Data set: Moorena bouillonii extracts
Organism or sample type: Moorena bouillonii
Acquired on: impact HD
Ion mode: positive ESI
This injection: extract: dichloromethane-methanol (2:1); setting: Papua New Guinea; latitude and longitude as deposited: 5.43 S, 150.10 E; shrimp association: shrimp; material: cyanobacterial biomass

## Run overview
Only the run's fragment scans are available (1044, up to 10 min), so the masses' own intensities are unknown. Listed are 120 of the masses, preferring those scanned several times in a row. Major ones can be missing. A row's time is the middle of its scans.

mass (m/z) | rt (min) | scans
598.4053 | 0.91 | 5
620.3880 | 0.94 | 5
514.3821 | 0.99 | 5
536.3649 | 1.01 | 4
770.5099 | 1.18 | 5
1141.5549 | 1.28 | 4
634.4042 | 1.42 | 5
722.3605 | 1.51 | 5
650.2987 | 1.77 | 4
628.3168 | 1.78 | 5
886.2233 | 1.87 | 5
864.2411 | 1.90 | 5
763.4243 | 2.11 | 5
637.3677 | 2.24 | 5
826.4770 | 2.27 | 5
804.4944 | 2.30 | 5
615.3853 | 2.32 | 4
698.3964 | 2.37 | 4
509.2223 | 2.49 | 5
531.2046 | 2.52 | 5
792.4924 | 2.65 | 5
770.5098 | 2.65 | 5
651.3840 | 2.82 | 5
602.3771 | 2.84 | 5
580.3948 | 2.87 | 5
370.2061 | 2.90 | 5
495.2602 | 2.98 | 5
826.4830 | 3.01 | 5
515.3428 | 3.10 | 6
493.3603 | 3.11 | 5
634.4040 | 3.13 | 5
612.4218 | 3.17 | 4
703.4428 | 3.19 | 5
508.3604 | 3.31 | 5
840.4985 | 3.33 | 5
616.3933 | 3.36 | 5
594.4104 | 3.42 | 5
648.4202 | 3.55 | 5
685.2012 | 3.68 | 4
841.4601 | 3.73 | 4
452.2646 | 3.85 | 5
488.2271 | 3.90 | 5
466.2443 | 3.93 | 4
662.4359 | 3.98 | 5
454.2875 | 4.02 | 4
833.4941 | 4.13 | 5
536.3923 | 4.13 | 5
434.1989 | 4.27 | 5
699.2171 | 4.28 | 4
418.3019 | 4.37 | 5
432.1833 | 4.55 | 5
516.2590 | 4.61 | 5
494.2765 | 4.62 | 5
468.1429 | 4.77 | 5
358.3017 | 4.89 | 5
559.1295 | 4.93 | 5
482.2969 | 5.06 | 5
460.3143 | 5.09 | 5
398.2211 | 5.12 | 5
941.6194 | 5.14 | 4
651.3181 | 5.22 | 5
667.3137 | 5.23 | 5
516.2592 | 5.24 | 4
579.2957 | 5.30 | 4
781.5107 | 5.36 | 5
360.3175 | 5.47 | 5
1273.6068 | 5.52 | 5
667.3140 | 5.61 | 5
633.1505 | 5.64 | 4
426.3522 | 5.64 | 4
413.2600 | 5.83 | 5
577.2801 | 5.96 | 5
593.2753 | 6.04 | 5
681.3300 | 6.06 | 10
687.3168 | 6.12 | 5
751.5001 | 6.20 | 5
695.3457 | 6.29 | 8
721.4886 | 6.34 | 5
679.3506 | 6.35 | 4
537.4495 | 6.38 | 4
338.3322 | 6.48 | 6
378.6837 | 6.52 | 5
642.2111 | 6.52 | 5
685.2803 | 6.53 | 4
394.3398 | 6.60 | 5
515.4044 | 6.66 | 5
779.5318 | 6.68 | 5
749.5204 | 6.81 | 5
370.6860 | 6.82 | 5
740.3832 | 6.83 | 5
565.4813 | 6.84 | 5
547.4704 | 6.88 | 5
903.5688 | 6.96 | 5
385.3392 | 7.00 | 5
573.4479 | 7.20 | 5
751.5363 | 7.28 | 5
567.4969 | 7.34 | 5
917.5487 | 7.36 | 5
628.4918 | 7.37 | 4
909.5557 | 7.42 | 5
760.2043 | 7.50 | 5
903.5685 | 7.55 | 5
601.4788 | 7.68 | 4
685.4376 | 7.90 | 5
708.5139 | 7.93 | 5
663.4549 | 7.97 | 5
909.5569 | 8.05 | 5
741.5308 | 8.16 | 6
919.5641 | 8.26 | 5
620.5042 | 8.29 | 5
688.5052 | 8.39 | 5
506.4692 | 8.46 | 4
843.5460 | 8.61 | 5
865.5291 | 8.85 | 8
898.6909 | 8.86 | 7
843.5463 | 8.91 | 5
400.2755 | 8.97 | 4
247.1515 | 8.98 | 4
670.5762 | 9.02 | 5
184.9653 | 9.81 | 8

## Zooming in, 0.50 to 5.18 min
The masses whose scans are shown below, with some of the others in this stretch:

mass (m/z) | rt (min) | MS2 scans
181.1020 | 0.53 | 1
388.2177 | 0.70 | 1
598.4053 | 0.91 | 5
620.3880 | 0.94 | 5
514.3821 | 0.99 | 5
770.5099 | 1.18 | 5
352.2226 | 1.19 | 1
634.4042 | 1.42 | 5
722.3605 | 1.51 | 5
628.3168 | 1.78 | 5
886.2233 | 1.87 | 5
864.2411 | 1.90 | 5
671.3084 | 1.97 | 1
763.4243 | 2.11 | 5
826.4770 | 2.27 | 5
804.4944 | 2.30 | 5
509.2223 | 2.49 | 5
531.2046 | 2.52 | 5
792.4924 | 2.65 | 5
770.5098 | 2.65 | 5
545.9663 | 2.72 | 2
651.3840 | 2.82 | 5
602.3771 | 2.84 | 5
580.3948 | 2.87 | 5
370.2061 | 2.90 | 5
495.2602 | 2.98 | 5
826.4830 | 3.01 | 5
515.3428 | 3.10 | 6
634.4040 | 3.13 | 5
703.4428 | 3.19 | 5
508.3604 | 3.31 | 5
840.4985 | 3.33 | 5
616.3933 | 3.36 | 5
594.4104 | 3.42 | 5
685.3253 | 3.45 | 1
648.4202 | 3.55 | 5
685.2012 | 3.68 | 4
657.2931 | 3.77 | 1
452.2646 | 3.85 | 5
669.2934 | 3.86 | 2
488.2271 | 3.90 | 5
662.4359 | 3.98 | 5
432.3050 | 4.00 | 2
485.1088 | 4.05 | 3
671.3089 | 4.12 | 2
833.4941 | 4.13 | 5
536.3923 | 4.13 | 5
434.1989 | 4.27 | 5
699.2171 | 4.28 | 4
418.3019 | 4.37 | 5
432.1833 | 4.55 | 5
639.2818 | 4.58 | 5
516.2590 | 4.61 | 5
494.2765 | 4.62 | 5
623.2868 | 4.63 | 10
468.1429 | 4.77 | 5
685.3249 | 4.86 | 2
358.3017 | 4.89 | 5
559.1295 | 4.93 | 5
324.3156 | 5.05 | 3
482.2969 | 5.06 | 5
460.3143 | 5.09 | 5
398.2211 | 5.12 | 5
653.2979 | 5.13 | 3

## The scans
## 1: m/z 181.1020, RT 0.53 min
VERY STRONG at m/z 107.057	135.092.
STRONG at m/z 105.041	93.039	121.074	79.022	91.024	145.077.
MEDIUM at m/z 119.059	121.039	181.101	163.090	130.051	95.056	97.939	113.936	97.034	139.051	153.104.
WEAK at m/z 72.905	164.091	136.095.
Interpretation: No confident formula. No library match.

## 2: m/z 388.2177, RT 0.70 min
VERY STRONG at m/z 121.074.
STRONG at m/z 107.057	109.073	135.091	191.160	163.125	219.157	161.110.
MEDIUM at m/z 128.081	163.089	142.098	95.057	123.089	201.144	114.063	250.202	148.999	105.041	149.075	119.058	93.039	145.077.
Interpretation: Low-mass fragments fit 142.098 C6H12N3O+. No confident formula. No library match.

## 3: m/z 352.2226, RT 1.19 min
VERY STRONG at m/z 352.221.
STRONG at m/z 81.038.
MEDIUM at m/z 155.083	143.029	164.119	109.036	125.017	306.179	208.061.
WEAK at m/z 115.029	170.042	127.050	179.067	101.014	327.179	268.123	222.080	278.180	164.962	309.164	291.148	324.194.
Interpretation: Losses from the precursor: C2H6O to 306.179. Low-mass fragments fit 127.050 C5H7N2O2+. No confident formula. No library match.

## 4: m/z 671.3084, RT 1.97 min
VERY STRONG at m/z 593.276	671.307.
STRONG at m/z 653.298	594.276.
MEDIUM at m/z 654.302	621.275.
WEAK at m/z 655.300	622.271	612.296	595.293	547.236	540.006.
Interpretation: Best ion formula, uncertain: C37H43N4O8+. Estimated probability 0.65.
Fragment ions:
- 593.276 C35H37N4O5+ (C2H6O3 lost)
- 595.293 C35H39N4O5+ (C2H4O3 lost)
- 653.298 C37H41N4O7+ (H2O lost)
- 671.307 C37H43N4O8+ (precursor)

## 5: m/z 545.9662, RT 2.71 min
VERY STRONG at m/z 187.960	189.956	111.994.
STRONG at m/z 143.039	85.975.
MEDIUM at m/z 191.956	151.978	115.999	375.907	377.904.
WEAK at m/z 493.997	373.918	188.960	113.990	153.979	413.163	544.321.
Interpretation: Reads as inorganic or metal-containing ion. Estimated probability 0.80.

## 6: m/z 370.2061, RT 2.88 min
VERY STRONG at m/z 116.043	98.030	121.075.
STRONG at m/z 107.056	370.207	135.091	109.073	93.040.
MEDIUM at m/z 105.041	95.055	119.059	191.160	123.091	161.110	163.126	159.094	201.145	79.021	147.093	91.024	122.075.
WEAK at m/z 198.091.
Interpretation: Low-mass fragments fit 135.091 C8H11N2+. No confident formula. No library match.

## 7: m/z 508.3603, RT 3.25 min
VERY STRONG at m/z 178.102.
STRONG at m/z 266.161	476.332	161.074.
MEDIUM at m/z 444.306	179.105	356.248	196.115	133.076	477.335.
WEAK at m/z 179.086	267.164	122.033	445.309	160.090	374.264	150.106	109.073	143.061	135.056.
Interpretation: Losses from the precursor: CH4O to 476.332. Low-mass fragments fit 133.076 C8H9N2+. No confident formula. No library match.

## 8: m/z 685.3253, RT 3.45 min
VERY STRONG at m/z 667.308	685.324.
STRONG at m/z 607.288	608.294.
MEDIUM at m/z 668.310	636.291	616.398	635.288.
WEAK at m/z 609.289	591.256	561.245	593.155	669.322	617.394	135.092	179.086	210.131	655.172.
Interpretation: Ion C38H45N4O8+, likely [M+H]+ of C38H44N4O8; structure open.

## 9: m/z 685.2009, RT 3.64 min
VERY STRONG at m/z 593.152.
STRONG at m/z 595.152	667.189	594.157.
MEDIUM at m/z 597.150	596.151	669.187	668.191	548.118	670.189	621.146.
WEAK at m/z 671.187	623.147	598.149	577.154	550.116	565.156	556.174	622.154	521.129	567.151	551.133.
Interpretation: Losses from the precursor: H2O to 667.189. Candidate ion formulas, none certain: C34H34N2NaO12+ 0.88. The first would be C34H34N2O12 as [M+Na]+. Assuming C34H34N2NaO12+: peaks explained: 671.187 C33H32N2NaO12+, 667.189 C34H32N2NaO11+, 596.151 C31H27NNaO10+, 595.152 C27H28N2NaO12+, 593.152 C31H26N2NaO9+. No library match.

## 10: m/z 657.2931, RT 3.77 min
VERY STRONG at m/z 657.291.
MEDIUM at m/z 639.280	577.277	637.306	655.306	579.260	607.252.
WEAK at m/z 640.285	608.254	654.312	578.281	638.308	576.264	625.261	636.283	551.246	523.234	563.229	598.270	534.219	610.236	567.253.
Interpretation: Ion C36H41N4O8+, likely [M+H]+ of C36H40N4O8; structure open.

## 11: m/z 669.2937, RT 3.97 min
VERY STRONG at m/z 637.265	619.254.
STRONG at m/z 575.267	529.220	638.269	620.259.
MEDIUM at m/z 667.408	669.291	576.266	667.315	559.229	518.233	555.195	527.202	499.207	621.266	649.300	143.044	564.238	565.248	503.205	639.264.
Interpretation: Ion C37H41N4O8+, likely [M+H]+ of C37H40N4O8; structure open. Estimated probability 0.82. Likely class: Tetrapyrroles and derivatives.
Fragment ions:
- 143.044 C5H7N2O3+
- 499.207 C26H31N2O8+
- 518.233 C34H32NO4+
- 529.220 C30H31N3O6+•
- 559.229 C31H33N3O7+•
- 564.238 C35H34NO6+
- 575.267 C35H35N4O4+ (C2H6O4 lost)
- 619.254 C36H35N4O6+
- 637.265 C36H37N4O7+ (CH4O lost)
- 669.291 C37H41N4O8+ (precursor)

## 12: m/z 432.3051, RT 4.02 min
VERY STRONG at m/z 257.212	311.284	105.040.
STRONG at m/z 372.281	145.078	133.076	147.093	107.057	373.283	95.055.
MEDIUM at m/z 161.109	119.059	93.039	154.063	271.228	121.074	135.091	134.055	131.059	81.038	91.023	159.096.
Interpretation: Low-mass fragments fit 135.091 C8H11N2+, 133.076 C8H9N2+. No confident formula. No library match.

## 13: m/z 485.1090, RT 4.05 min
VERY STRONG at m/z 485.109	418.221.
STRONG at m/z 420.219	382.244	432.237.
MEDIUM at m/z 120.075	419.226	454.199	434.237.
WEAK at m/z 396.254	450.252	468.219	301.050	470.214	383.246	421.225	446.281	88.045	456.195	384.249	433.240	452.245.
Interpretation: Reads as siloxane background ion. This scan alone may not settle the call. Estimated probability 0.93.

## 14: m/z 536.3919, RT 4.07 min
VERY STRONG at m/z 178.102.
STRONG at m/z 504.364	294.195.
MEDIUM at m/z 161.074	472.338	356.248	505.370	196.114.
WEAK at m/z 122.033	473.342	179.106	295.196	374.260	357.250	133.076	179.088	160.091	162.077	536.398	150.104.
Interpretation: Losses from the precursor: CH4O to 504.364. Low-mass fragments fit 133.076 C8H9N2+. No confident formula. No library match.

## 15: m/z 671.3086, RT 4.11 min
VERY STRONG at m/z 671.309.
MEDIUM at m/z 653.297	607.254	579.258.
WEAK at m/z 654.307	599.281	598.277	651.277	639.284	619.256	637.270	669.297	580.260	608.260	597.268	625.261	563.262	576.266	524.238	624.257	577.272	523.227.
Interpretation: Ion C37H43N4O8+, likely [M+H]+ of C37H42N4O8; structure open. Estimated probability 0.90.
Fragment ions:
- 523.227 C35H29N3O2+•
- 524.238 C28H34N3O7+
- 577.272 C36H37N2O5+ (CH6N2O3 lost)
- 579.258 C31H37N3O8+•
- 598.277 C34H38N4O6+•
- 607.254 C35H35N4O6+
- 619.256 C36H35N4O6+
- 624.257 C35H36N4O7+•
- 653.297 C37H41N4O7+ (H2O lost)
- 654.307 C37H42N4O7+•
- 671.309 C37H43N4O8+ (precursor)

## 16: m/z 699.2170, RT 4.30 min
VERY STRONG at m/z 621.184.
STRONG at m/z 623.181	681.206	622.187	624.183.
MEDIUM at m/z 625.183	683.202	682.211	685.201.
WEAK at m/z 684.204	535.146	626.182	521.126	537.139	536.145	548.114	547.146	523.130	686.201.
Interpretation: Losses from the precursor: H2O to 681.206, C2H5NO2 to 624.183. Candidate ion formulas, none certain: C27H40N4NaO14S+ 0.14. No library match.

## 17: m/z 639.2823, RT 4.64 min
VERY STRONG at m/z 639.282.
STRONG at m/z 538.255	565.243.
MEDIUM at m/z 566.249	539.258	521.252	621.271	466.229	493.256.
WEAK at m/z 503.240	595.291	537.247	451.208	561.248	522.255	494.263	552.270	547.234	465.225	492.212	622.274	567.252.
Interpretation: Best formula C35H41F2N2O5P as [M+H]+; not identified further.
Fragment ions:
- 595.291 C34H42F2N2O3P+ (CO2 lost)
- 621.271 C35H40F2N2O4P+ (H2O lost)
- 639.282 C35H42F2N2O5P+ (precursor)

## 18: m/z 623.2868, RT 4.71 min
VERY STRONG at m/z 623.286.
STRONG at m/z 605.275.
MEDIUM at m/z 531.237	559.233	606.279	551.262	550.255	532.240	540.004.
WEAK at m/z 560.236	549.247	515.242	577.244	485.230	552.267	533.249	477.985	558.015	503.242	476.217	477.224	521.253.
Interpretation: Formula only (level 4): C35H41F2N2O4P, [M+H]+.
Fragment ions:
- 577.244 C33H36F2N2O3P+ (C2H6O lost)
- 605.275 C35H40F2N2O3P+ (H2O lost)
- 623.286 C35H42F2N2O4P+ (precursor)

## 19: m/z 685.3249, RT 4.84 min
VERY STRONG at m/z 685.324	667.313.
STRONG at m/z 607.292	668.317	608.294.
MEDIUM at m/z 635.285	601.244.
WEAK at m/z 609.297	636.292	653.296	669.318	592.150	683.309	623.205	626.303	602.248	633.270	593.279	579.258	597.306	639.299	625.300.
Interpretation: Ion C38H45N4O8+, likely [M+H]+ of C38H44N4O8; structure open. Estimated probability 0.92. Likely class: Tetrapyrroles and derivatives.
Fragment ions:
- 597.306 C35H41N4O5+ (C3H4O3 lost)
- 601.244 C36H33N4O5+
- 607.292 C36H39N4O5+ (C2H6O3 lost)
- 633.270 C37H37N4O6+
- 635.285 C37H39N4O6+
- 653.296 C37H41N4O7+ (CH4O lost)
- 667.313 C38H43N4O7+ (H2O lost)
- 685.324 C38H45N4O8+ (precursor)

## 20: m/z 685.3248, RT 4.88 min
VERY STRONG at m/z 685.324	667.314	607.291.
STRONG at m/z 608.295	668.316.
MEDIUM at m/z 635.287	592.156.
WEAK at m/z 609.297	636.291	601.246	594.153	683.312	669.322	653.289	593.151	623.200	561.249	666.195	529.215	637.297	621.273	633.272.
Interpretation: Ion C38H45N4O8+, likely [M+H]+ of C38H44N4O8; structure open. Estimated probability 0.92. Likely class: Tetrapyrroles and derivatives.
Fragment ions:
- 561.249 C33H37O8+
- 607.291 C36H39N4O5+ (C2H6O3 lost)
- 635.287 C37H39N4O6+
- 667.314 C38H43N4O7+ (H2O lost)
- 685.324 C38H45N4O8+ (precursor)

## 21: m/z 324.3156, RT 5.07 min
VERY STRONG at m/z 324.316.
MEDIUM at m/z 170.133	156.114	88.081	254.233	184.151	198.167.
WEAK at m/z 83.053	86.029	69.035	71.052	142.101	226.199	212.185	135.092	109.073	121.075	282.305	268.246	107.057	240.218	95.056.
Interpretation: Losses from the precursor: C2H2O to 282.305. No confident formula. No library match.

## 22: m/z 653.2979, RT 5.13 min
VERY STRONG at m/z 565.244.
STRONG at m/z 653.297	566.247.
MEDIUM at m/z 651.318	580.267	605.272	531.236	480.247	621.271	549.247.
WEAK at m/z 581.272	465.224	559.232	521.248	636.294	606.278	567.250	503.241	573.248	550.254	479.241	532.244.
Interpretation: Ion C37H41N4O7+, likely [M+H]+ of C37H40N4O7; structure open. Estimated probability 0.77. Likely class: Tetrapyrroles and derivatives. This scan alone may not settle the call.
Fragment ions:
- 550.254 C30H36N3O7+
- 565.244 C33H33N4O5+ (C4H8O2 lost)
- 573.248 C35H33N4O4+
- 580.267 C34H36N4O5+•
- 621.271 C36H37N4O6+ (CH4O lost)
- 653.297 C37H41N4O7+ (precursor)

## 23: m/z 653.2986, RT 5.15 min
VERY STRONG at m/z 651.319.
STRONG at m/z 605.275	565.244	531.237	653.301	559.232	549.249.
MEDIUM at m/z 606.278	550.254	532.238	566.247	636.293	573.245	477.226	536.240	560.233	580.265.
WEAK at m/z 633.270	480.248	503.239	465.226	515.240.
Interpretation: Ion C37H41N4O7+, likely [M+H]+ of C37H40N4O7; structure open. Estimated probability 0.75. Likely class: Tetrapyrroles and derivatives. This scan alone may not settle the call.
Fragment ions:
- 480.248 C27H34N3O5+
- 536.240 C29H34N3O7+
- 549.249 C33H33N4O4+
- 550.254 C30H36N3O7+
- 559.232 C31H33N3O7+•
- 565.244 C33H33N4O5+ (C4H8O2 lost)
- 573.245 C32H35N3O7+•
- 605.275 C36H37N4O5+ (CH4O2 lost)
- 636.293 C37H40N4O6+•
- 653.301 C37H41N4O7+ (precursor)

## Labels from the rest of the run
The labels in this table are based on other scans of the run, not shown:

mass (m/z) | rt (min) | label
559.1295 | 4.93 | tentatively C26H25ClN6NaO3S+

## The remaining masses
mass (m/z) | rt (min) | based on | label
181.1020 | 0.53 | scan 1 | unknown
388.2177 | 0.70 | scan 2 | unknown
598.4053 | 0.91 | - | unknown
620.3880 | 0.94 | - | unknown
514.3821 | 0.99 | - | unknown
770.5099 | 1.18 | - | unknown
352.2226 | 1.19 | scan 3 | unknown
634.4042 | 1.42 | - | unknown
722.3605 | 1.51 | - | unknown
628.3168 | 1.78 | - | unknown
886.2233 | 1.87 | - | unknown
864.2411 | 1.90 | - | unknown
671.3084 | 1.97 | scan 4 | tentatively C37H43N4O8+
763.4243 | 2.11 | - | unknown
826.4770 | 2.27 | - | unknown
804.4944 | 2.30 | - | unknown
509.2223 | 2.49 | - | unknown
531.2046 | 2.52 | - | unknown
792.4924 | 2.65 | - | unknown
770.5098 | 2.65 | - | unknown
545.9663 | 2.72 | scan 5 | probably an inorganic or metal-containing ion
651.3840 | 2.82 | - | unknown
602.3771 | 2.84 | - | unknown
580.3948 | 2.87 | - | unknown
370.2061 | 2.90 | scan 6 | unknown
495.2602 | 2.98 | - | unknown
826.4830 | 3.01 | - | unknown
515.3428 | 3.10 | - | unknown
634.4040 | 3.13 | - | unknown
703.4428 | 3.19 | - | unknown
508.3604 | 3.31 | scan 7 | unknown
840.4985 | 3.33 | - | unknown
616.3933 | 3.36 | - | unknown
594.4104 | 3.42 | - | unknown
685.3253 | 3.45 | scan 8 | probably C38H44N4O8 [M+H]+
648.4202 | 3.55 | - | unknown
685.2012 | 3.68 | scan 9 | unknown
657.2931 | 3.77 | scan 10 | probably C36H40N4O8 [M+H]+
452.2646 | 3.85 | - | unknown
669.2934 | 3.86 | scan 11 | probably C37H40N4O8 [M+H]+
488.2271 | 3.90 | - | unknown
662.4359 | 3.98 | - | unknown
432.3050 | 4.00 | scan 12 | unknown
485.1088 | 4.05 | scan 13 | probably a siloxane background ion
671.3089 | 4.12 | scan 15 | probably C37H42N4O8 [M+H]+
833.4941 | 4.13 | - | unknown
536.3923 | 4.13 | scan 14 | unknown
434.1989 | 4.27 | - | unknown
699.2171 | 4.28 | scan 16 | unknown
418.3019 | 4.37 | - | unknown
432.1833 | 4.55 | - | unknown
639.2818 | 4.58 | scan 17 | probably C35H41F2N2O5P [M+H]+
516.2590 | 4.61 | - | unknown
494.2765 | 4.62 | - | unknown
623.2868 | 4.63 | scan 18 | probably C35H41F2N2O4P [M+H]+
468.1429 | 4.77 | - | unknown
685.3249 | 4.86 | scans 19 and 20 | probably C38H44N4O8 [M+H]+
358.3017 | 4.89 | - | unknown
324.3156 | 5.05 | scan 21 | unknown
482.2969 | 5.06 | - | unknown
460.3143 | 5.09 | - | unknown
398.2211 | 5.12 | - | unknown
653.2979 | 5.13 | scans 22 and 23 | probably C37H40N4O7 [M+H]+